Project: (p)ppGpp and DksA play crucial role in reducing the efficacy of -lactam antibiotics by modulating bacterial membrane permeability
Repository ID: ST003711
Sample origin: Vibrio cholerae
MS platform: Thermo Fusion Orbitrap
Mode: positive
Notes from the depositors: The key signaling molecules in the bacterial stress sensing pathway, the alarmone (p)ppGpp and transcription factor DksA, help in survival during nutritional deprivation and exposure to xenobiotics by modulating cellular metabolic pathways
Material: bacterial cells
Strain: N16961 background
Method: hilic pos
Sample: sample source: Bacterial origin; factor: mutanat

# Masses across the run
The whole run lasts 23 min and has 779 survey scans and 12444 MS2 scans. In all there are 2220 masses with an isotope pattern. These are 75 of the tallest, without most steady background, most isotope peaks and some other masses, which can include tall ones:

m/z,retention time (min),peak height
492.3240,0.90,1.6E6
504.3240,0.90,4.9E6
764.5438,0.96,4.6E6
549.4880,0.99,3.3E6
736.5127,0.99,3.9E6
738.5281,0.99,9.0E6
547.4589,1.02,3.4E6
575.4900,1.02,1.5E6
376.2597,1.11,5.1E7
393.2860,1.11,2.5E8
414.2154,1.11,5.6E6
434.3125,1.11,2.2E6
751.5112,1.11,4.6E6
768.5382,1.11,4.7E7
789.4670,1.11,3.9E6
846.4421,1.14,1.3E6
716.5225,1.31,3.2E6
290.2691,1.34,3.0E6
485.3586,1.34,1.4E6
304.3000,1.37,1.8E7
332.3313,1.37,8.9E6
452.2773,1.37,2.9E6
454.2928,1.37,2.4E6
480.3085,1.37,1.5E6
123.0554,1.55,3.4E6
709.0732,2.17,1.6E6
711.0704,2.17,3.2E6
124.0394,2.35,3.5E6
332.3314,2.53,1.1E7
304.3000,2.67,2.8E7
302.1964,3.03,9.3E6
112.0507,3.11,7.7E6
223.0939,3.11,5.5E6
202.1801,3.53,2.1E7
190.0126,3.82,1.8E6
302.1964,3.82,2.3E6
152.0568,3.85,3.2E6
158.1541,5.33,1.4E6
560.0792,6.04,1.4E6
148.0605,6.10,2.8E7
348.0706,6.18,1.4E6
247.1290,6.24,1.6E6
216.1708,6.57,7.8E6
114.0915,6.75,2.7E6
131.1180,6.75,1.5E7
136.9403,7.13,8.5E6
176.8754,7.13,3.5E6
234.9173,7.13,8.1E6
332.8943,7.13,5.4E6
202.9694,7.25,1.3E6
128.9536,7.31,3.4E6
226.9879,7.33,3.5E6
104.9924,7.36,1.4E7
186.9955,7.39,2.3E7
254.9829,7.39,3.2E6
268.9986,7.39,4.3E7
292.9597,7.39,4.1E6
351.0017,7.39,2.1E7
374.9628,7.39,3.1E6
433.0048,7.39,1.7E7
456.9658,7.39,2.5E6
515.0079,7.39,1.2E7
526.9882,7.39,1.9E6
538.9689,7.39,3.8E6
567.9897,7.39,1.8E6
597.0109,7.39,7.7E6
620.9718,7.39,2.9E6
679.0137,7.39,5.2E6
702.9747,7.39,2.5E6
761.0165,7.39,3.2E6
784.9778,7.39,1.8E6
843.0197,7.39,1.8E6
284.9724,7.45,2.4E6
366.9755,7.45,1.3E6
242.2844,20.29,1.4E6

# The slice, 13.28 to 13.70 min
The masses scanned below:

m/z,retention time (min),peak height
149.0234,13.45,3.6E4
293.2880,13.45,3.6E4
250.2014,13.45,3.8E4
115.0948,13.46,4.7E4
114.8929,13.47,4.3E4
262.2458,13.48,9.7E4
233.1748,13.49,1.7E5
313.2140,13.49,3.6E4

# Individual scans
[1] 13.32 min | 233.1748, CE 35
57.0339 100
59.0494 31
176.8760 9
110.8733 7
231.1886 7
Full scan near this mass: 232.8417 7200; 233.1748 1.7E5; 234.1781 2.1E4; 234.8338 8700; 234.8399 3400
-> Ion formula probably C12H25O4+. Confidence 0.88.
Peak assignments:
- 57.0339 = C3H5O+
- 59.0494 = C3H7O+
Chance of each structure:
- CC(O)COC(C)COCC(C)OCC(C)O as [M+H-H2O]+, p=0.04
- Tetrapropylene glycol, CC(O)COC(C)COC(C)COC(C)CO as [M+H-H2O]+, p=0.04
- CC=COCC(C)OCC(C)OCC(C)O as [M+H]+, p=0.03
- none of these, p=0.89

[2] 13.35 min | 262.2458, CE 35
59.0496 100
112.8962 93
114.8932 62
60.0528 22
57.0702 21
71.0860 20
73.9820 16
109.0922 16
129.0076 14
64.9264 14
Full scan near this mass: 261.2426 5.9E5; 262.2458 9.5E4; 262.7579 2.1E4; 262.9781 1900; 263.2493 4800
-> The ion is C15H33O3+. The selected precursor is its M+1 isotope peak.

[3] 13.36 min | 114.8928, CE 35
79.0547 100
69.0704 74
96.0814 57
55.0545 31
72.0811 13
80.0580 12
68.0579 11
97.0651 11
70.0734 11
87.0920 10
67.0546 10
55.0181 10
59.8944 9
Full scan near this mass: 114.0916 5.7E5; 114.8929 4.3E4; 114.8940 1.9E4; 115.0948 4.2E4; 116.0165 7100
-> Formula: undetermined. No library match. The spectrum may be mixed.

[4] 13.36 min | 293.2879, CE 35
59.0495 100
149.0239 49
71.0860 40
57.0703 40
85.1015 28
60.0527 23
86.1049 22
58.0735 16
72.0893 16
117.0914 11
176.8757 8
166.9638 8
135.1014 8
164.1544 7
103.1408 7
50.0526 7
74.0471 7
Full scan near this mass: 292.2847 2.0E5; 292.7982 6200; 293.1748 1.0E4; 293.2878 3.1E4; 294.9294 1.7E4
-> C16H38NO3+; most likely C16H34O3 as [M+NH4]+. No structure assigned. The selected precursor is its M+1 isotope peak. Confidence 0.89.

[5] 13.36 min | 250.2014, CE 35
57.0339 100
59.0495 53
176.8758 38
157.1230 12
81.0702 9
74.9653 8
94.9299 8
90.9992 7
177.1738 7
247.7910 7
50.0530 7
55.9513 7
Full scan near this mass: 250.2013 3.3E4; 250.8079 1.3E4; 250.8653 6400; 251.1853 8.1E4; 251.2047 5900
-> Ion formula probably C12H28NO4+. This ion alone may not settle the call. Confidence 0.86.
Peak assignments:
- 57.0339 = C3H5O+
- 59.0495 = C3H7O+
- 81.0702 = C6H9+
- 157.1230 = C9H17O2+

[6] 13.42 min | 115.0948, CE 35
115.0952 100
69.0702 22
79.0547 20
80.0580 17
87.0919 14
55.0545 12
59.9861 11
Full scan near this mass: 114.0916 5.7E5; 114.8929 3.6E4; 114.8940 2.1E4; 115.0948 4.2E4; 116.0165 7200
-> The ion is C6H12NO+. The selected precursor is its M+1 isotope peak. Confidence 0.98. The spectrum may be mixed.

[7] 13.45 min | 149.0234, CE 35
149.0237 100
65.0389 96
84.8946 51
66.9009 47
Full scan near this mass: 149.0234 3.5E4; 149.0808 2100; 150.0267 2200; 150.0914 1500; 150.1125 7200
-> The ion is C8H5O3+.

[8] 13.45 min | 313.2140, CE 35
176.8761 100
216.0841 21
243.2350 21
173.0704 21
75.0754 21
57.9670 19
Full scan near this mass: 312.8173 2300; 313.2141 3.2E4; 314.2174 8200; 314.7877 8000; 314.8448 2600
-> The ion is C16H34KO3+. This ion alone may not settle the call. Some main peaks are unassigned, so the spectrum may be mixed.

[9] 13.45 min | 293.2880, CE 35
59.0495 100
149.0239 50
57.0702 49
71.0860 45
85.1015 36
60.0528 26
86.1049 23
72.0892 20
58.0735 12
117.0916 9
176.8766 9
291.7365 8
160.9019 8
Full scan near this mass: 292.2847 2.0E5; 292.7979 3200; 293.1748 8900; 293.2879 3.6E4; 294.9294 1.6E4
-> C16H38NO3+; most likely C16H34O3 as [M+NH4]+. No structure assigned. The selected precursor is its M+1 isotope peak. Confidence 0.89.

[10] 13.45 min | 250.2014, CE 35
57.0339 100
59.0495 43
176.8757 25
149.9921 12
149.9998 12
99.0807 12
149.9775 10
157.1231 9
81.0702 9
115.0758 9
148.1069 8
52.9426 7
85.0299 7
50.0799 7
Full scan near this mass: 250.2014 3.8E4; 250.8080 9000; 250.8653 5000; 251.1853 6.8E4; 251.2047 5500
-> Ion formula probably C12H28NO4+. Confidence 0.67.
Peak assignments:
- 57.0339 = C3H5O+
- 59.0495 = C3H7O+
- 81.0702 = C6H9+
- 99.0807 = C6H11O+
- 115.0758 = C6H11O2+
- 157.1231 = C9H17O2+
Chance of each structure for C12H24O4 [M+NH4]+:
- C=CCOCC(C)OCC(C)OCC(C)O, p=0.31
- 2-[2-(2-prop-2-enoxypropoxy)propoxy]propan-1-ol, C=CCOC(C)COC(C)COC(C)CO, p=0.05
- none of these, p=0.64

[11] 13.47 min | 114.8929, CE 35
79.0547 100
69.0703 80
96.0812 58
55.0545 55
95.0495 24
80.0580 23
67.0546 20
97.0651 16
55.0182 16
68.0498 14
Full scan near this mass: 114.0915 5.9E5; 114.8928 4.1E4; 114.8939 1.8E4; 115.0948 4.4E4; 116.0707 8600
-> Formula: undetermined. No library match. The spectrum may be mixed.

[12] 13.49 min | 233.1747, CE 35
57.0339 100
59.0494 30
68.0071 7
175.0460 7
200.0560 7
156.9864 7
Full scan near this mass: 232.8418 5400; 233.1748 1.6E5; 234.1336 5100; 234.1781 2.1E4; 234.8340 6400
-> Ion formula probably C12H25O4+. Confidence 0.87.
Peak assignments:
- 57.0339 = C3H5O+
- 59.0494 = C3H7O+

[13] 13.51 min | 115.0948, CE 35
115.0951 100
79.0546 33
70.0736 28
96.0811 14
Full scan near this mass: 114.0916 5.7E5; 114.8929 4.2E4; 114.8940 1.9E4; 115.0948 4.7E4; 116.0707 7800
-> [M+H]+ of C6H11NO; best candidate, uncertain: Caprolactam, OC1=NCCCCC1. The selected precursor is its M+1 isotope peak. Confidence 0.68. The spectrum may be mixed.

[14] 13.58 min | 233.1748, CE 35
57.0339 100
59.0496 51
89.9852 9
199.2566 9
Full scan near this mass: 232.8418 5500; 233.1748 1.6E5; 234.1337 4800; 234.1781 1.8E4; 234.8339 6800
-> The ion is C12H25O4+. Confidence 0.98.
Peak assignments:
- 57.0339 = C3H5O+
- 59.0496 = C3H7O+

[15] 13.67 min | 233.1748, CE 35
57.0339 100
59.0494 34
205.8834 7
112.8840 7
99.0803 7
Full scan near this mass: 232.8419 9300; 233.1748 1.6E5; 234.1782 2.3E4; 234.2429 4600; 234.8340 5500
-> The ion is C12H25O4+. Confidence 0.99.
Peak assignments:
- 57.0339 = C3H5O+
- 59.0494 = C3H7O+
- 99.0803 = C6H11O+
Chance of each structure:
- C=CCOCC(C)OCC(C)OCC(C)O as [M+H]+, p=0.15
- Tetrapropylene glycol, CC(O)COC(C)COC(C)COC(C)CO as [M+H-H2O]+, p=0.05
- none of these, p=0.80

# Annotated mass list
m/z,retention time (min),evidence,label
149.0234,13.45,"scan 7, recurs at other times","probably C8H5O3+ (perhaps background, or a peak's tail)"
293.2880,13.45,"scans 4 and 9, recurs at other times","perhaps an isotope peak of C16H38NO3+ (perhaps background, or a peak's tail)"
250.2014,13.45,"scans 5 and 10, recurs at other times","tentatively C12H28NO4+ (perhaps background, or a peak's tail)"
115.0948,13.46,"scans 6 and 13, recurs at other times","perhaps an isotope peak of C6H12NO+ (perhaps background, or a peak's tail)"
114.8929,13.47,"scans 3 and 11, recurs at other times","not assigned (perhaps background, or a peak's tail)"
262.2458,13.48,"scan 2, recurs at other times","perhaps an isotope peak of C15H33O3+ (perhaps background, or a peak's tail)"
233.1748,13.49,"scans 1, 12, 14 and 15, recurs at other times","tentatively C12H25O4+ (perhaps background, or a peak's tail)"
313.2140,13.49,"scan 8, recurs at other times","probably C16H34KO3+ (the spectrum may be mixed) (perhaps background, or a peak's tail)"